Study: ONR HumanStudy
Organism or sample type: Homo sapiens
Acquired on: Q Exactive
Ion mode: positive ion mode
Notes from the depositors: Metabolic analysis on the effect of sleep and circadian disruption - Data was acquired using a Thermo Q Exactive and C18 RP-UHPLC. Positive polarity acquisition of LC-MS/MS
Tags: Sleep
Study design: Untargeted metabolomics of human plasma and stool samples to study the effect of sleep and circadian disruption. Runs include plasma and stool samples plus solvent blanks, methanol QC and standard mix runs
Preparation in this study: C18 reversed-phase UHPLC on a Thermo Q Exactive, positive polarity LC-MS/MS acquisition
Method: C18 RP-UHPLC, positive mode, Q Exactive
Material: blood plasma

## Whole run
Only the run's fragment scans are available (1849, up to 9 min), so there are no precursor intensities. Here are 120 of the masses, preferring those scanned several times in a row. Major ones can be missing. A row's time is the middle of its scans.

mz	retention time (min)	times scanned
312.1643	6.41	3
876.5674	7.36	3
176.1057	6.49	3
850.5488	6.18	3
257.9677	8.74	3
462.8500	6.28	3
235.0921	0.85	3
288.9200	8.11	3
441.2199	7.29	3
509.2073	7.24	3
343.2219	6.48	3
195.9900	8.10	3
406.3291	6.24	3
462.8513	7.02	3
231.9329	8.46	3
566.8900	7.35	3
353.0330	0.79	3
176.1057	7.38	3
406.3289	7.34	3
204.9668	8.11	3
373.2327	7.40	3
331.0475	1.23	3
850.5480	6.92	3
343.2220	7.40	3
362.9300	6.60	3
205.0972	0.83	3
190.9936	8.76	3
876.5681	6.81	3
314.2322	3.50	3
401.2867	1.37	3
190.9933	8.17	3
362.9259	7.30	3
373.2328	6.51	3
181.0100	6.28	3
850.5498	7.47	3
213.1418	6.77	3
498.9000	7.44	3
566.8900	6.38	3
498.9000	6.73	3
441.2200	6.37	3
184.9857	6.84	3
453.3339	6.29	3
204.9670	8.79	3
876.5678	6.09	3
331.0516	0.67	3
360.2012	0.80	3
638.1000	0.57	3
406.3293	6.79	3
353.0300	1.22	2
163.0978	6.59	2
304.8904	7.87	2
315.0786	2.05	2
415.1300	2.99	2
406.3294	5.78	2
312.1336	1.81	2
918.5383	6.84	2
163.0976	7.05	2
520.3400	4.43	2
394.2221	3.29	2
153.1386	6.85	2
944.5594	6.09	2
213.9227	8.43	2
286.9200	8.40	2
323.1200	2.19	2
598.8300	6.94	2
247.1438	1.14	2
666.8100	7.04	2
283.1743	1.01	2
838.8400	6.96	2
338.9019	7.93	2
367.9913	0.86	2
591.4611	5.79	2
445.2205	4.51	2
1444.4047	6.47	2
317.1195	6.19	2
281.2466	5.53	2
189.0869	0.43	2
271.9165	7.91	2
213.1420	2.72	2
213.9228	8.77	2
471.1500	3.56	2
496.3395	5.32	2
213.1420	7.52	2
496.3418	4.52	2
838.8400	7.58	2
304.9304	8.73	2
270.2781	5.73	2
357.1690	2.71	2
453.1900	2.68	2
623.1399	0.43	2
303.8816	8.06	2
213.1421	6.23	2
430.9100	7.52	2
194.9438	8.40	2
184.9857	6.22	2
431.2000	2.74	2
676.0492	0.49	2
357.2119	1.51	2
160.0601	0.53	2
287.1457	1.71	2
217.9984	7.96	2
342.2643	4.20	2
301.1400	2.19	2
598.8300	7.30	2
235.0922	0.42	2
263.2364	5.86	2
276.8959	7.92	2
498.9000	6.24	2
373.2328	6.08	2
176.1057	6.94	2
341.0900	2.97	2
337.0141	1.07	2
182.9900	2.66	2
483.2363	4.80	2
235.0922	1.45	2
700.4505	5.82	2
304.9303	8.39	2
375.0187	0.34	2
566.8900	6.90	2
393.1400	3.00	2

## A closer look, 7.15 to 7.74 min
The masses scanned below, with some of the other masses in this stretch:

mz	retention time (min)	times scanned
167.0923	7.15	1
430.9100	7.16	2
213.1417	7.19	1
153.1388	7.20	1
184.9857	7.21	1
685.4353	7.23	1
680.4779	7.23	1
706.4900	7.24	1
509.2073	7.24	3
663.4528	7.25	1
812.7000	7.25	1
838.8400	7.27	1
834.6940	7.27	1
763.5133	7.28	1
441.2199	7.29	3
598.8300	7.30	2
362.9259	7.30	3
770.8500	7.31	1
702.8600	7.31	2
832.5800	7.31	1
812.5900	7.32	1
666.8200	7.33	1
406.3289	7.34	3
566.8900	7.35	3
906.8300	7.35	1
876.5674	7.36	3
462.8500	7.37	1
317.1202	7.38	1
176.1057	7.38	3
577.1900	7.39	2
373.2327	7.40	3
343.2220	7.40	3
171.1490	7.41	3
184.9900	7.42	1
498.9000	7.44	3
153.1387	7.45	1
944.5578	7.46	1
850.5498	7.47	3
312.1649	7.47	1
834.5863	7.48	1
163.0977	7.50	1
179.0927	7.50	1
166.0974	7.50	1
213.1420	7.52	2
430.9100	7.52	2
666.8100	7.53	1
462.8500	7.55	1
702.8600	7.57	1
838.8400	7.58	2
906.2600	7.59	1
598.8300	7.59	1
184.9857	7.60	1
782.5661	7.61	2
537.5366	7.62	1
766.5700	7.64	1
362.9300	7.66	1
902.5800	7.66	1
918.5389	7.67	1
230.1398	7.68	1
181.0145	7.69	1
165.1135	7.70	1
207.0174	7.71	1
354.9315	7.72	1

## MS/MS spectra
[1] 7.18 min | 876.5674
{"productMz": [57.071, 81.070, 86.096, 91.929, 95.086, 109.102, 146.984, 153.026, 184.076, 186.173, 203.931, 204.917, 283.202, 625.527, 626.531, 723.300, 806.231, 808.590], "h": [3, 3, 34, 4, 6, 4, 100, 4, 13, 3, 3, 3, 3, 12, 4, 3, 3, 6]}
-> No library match. Formula: undetermined. Small ions: 95.086 C7H11+, 86.096 C5H12N+.

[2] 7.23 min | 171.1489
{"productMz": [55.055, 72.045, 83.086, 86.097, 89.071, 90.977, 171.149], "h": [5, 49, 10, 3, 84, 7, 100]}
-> C9H19N2O+; most likely C9H18N2O as [M+H]+. No structure assigned. (p = 0.89).
Ranked candidates for C9H18N2O [M+H]+: 3-Cyclohexyl-1,1-dimethylurea, CN(C)C(=O)NC1CCCCC1: 0.28 | none of these: 0.72
Annotated peaks: 171.149 C9H19N2O+ (precursor) | 89.071 C3H9N2O+ loss of C6H10 | 83.086 C6H11+ loss of C3H8N2O | 72.045 C3H6NO+ loss of C6H13N | 55.055 C4H7+

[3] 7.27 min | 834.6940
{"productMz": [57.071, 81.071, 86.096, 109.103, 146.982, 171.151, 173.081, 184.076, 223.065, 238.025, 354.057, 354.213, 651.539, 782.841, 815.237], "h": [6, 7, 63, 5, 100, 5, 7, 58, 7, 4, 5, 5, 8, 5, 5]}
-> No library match. Formula: undetermined. Small ions: 86.096 C5H12N+, 81.071 C6H9+, 57.071 C4H9+.

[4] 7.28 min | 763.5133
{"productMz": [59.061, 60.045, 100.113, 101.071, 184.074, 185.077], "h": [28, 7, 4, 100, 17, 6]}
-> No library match. Formula: undetermined. Small ions: 101.071 C4H9N2O+, 60.045 C2H6NO+, 59.061 C2H7N2+.

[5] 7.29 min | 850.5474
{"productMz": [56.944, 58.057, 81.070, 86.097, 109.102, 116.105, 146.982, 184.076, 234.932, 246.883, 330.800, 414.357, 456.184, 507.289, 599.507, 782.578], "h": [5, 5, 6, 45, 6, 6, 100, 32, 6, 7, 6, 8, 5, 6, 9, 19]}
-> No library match. Formula: undetermined. Small ions: 109.102 C8H13+, 86.097 C5H12N+, 81.070 C6H9+.

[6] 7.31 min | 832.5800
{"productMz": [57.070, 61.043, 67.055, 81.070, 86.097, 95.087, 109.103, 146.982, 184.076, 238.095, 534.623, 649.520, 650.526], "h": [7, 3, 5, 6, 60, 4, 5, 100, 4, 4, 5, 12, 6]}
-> C46H84NNaO8P+; most likely C46H84NO8P as [M+Na]+. No structure assigned. (p = 0.82). Likely class: Glycerophospholipids.
Annotated peaks: 184.076 C12H10NO+ | 146.982 C2H5NaO4P+ | 86.097 C5H12N+ | 81.070 C6H9+ | 67.055 C5H7+ | 57.070 C4H9+

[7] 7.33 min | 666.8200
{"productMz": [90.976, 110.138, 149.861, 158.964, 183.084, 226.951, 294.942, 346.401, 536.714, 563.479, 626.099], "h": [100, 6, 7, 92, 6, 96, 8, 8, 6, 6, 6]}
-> Likely inorganic or metal-containing ion. (p = 0.80)

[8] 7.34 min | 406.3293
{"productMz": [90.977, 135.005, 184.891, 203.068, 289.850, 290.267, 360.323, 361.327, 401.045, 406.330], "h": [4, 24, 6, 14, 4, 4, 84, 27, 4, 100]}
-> Ion formula probably C23H45NNaO3+. This ion alone may not settle the call. (p = 0.74).
Annotated peaks: 406.330 C23H45NNaO3+ (precursor) | 360.323 C22H43NNaO+ loss of CH2O2 | 290.267 C16H36NO3+

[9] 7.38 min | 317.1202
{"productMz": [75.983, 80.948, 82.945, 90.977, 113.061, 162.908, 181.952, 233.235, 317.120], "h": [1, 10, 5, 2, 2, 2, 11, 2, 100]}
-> Composition C12H22NaO8+; not identified further. This ion alone may not settle the call.

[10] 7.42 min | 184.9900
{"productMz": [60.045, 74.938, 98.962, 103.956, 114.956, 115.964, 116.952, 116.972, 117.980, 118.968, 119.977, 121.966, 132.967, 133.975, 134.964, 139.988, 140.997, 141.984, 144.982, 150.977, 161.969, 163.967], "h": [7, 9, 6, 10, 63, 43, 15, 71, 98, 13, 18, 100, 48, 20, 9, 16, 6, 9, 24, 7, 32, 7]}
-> Likely inorganic or metal-containing ion. (p = 0.80)

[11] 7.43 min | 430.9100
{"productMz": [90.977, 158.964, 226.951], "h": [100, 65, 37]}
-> Likely salt cluster ion. (p = 0.80)

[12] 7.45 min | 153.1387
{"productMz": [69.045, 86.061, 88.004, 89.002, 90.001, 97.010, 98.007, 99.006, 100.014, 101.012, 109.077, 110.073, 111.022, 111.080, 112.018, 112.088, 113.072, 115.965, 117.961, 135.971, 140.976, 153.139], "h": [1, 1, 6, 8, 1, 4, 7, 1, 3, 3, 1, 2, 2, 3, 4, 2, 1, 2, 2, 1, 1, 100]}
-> Composition C9H17N2+; not identified further. This ion alone may not settle the call.

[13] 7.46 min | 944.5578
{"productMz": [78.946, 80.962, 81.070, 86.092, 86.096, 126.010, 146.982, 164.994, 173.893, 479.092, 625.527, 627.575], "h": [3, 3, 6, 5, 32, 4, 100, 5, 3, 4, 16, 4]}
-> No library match. Formula: undetermined. Small ions: 86.096 C5H12N+, 81.070 C6H9+. Commonly read as 86.096 (leucine or isoleucine immonium), though other structures fit.

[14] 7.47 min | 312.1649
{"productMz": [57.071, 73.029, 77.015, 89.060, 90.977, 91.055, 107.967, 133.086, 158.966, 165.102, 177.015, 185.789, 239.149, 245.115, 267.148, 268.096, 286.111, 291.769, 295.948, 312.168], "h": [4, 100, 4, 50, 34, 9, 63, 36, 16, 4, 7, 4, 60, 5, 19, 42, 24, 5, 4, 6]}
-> Ion formula probably C12H26NO8+. A better scan would help confirm this. (p = 0.89).
Ranked candidates for C12H22O8 [M+NH4]+: O=COCCOCCOCCOCCOCCOC=O (in silico): 0.14 | none of these: 0.86
Annotated peaks: 312.168 C12H26NO8+ (precursor) | 239.149 C10H23O6+ loss of C2H3NO2 | 133.086 C6H13O3+ | 91.055 C7H7+ | 89.060 C4H9O2+ | 73.029 C3H5O2+ | 57.071 C4H9+

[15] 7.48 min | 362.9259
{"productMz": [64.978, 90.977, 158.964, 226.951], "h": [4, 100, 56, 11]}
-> Likely salt cluster ion. (p = 0.94)

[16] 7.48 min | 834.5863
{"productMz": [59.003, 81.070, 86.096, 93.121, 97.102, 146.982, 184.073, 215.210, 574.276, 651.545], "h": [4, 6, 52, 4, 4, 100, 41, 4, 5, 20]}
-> Ion formula probably C48H83NO8P+. What was isolated is the M+2 isotope of that ion. (p = 0.70)

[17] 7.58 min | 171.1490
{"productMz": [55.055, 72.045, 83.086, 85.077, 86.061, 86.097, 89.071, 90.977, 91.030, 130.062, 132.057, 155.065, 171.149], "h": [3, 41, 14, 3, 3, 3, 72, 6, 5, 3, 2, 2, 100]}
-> C9H19N2O+; most likely C9H18N2O as [M+H]+. No structure assigned. (p = 0.88).
Ranked candidates for C9H18N2O [M+H]+: 3-Cyclohexyl-1,1-dimethylurea, CN(C)C(=O)NC1CCCCC1: 0.27 | none of these: 0.73
Annotated peaks: 171.149 C9H19N2O+ (precursor) | 89.071 C3H9N2O+ loss of C6H10 | 86.097 C5H12N+ loss of C4H7NO | 86.061 C4H8NO+ loss of C5H11N | 85.077 C4H9N2+ loss of C5H10O | 83.086 C6H11+ loss of C3H8N2O | 72.045 C3H6NO+ loss of C6H13N | 55.055 C4H7+

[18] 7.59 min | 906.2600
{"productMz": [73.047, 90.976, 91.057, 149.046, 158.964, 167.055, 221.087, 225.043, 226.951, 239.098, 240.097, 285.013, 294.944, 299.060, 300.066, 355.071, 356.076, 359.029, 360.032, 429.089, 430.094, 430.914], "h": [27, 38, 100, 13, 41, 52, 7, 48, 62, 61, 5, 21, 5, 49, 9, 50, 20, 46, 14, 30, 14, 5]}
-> Likely siloxane background ion. (p = 0.95)

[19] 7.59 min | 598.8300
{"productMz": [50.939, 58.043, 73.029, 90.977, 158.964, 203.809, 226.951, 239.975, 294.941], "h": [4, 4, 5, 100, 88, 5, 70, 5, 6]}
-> Likely inorganic or metal-containing ion. (p = 0.80)

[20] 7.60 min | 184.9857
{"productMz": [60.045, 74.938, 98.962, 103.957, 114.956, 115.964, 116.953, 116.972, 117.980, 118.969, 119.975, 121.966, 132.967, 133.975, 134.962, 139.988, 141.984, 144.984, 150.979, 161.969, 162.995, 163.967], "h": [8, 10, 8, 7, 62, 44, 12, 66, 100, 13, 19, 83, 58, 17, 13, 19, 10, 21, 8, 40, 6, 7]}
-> Likely inorganic or metal-containing ion. (p = 0.80)

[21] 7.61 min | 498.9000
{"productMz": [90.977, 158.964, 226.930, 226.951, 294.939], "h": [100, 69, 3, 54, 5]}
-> Likely salt cluster ion. (p = 0.96)

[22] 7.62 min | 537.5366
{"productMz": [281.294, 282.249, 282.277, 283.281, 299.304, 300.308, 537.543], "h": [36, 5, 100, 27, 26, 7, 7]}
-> [M+H]+ of C34H68N2O2; a weak lead is N-[2-(hexadecanoylamino)ethyl]hexadecanamide, CCCCCCCCCCCCCCCC(=O)NCCNC(=O)CCCCCCCCCCCCCCC or something close to it. (p = 0.68). Likely class: Fatty Acyls.
Annotated peaks: 299.304 C18H39N2O+ | 282.277 C18H36NO+ | 281.294 C18H37N2+

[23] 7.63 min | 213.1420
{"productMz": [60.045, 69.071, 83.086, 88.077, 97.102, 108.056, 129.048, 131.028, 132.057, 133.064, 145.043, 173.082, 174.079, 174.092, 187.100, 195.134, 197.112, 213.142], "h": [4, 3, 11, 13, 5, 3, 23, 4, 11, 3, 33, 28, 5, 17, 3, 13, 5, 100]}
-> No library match. Formula: undetermined. Small ions: 97.102 C7H13+, 83.086 C6H11+, 69.071 C5H9+.

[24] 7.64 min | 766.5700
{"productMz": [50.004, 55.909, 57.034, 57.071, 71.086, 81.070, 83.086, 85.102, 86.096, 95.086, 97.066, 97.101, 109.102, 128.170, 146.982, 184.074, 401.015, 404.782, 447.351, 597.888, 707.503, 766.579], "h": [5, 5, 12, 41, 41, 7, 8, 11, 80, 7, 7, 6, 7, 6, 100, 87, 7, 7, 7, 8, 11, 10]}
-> Ion formula probably C44H81NO7P+. (p = 0.79). Likely class: Glycerophospholipids.
Annotated peaks: 766.579 C44H81NO7P+ (precursor) | 707.503 C41H72O7P+ loss of C3H9N | 184.074 C5H15NO4P+ | 109.102 C8H13+ | 97.101 C7H13+ | 97.066 C6H9O+ | 95.086 C7H11+ | 86.096 C5H12N+ | 85.102 C6H13+ | 83.086 C6H11+ | 81.070 C6H9+ | 71.086 C5H11+ | 57.071 C4H9+ | 57.034 C3H5O+

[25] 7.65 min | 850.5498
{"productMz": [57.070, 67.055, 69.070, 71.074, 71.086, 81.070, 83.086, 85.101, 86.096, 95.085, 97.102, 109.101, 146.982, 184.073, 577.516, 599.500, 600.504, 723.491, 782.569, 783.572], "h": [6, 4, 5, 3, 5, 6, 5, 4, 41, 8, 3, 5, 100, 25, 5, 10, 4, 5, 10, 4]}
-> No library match. Formula: undetermined. Small ions: 95.085 C7H11+, 86.096 C5H12N+, 83.086 C6H11+, 81.070 C6H9+, 71.086 C5H11+, 69.070 C5H9+, 57.070 C4H9+.

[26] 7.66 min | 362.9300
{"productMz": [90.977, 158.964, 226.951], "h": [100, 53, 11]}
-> Likely salt cluster ion. (p = 0.97)

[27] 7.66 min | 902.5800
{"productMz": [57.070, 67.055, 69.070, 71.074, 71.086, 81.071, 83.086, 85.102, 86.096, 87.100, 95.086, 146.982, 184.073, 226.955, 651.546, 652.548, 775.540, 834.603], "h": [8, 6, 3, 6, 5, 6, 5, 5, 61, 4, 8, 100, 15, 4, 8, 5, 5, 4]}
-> Ion formula probably C49H86NNaO10P+. This ion alone may not settle the call. (p = 0.88).
Annotated peaks: 226.955 C2H5NaO9P+ | 146.982 C2H5NaO4P+ | 95.086 C7H11+ | 86.096 C5H12N+ | 85.102 C6H13+ | 83.086 C6H11+ | 81.071 C6H9+ | 71.086 C5H11+ | 67.055 C5H7+ | 57.070 C4H9+

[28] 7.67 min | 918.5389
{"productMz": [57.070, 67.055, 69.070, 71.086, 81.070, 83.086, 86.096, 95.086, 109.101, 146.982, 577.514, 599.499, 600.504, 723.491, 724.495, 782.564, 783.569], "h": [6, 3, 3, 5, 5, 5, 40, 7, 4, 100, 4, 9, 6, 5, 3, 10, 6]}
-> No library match. Formula: undetermined. Small ions: 95.086 C7H11+, 86.096 C5H12N+, 81.070 C6H9+, 57.070 C4H9+.

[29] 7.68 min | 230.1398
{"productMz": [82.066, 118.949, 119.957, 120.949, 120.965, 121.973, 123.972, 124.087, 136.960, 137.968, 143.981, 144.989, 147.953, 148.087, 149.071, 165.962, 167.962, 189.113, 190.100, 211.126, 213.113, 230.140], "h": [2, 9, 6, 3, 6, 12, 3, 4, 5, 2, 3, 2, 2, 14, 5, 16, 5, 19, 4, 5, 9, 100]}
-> Ion formula probably C12H16N5+.

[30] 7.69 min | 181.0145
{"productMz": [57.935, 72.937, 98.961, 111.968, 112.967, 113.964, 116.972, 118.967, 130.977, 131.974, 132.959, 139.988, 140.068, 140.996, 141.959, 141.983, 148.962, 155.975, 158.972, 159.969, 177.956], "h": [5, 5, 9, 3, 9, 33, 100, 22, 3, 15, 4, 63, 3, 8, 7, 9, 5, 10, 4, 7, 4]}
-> Likely inorganic or metal-containing ion. (p = 0.80)

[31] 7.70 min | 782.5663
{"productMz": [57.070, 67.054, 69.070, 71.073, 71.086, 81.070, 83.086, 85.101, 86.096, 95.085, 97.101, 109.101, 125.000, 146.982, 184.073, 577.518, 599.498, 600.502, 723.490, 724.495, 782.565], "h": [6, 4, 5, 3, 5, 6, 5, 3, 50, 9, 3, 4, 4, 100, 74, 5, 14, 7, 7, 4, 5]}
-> C42H82NNaO8P+; most likely C42H82NO8P as [M+Na]+. No structure assigned. (p = 0.74). Likely class: Glycerophospholipids.
Annotated peaks: 782.565 C42H82NNaO8P+ (precursor) | 723.490 C39H73NaO8P+ loss of C3H9N | 146.982 C2H5NaO4P+ | 109.101 C8H13+ | 95.085 C7H11+ | 86.096 C5H12N+ | 83.086 C6H11+ | 81.070 C6H9+ | 71.086 C5H11+ | 69.070 C5H9+ | 57.070 C4H9+

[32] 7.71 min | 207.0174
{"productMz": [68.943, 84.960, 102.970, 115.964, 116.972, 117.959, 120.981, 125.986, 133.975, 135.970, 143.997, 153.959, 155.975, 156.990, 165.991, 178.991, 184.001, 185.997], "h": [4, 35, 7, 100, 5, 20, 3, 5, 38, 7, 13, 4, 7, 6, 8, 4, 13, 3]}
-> Likely inorganic or metal-containing ion. (p = 0.80)

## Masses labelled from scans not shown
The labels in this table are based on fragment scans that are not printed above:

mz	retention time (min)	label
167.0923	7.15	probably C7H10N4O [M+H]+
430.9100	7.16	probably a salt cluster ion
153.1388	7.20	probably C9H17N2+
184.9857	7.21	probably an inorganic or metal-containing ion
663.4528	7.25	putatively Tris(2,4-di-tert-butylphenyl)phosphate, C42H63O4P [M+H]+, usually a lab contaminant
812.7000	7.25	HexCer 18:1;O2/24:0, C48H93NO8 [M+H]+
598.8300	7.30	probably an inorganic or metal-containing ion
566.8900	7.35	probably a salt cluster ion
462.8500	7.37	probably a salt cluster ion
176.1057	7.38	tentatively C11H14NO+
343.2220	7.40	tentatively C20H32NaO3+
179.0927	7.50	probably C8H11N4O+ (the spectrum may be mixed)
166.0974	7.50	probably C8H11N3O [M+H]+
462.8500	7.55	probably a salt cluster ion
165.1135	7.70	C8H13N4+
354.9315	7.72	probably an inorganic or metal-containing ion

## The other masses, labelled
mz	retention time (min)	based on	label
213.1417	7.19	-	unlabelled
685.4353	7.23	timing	probably [M+Na]+ of the molecule that gives 663.4528 (putatively Tris(2,4-di-tert-butylphenyl)phosphate), usually a lab contaminant
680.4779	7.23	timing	probably [M+NH4]+ of the molecule that gives 663.4528 (putatively Tris(2,4-di-tert-butylphenyl)phosphate), usually a lab contaminant
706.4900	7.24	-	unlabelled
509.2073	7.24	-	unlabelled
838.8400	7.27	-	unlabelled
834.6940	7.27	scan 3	unlabelled
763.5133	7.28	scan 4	unlabelled
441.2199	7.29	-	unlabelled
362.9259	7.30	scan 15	probably a salt cluster ion
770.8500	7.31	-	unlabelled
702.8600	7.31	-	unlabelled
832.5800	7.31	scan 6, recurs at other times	probably C46H84NO8P [M+Na]+ (perhaps background, or a peak's tail)
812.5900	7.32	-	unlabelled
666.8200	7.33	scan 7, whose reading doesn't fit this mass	unlabelled
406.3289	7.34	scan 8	tentatively C23H45NNaO3+
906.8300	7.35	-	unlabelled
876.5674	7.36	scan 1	unlabelled
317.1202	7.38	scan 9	probably C12H22NaO8+
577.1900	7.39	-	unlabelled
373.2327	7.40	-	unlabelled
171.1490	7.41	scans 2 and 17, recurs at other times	probably C9H18N2O [M+H]+ (perhaps background, or a peak's tail)
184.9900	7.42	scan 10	probably an inorganic or metal-containing ion
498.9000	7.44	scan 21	probably a salt cluster ion
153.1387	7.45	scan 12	probably C9H17N2+
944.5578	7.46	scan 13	unlabelled
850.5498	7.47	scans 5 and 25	unlabelled
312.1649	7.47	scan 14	tentatively C12H26NO8+
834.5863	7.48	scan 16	perhaps an isotope peak of C48H83NO8P+
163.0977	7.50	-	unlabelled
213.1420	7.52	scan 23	unlabelled
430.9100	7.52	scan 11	probably a salt cluster ion
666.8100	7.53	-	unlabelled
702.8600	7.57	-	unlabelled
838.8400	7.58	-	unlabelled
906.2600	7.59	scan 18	probably a siloxane background ion
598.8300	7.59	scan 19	probably an inorganic or metal-containing ion
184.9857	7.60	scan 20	probably an inorganic or metal-containing ion
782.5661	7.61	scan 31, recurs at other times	probably C42H82NO8P [M+Na]+ (perhaps background, or a peak's tail)
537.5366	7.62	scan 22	tentatively N-[2-(hexadecanoylamino)ethyl]hexadecanamide or an isomer, C34H68N2O2 [M+H]+, usually a lab contaminant
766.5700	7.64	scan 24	tentatively C44H81NO7P+
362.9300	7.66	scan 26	probably a salt cluster ion
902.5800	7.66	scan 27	tentatively C49H86NNaO10P+
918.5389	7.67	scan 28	unlabelled
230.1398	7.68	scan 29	tentatively C12H16N5+
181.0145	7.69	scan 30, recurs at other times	probably an inorganic or metal-containing ion (perhaps background, or a peak's tail)
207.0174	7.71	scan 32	probably an inorganic or metal-containing ion

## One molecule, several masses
- At 7.25 min, 3 masses probably come from one molecule, putatively Tris(2,4-di-tert-butylphenyl)phosphate (C42H63O4P), usually a lab contaminant: 663.4528 [M+H]+, 685.4353 [M+Na]+ and 680.4779 [M+NH4]+.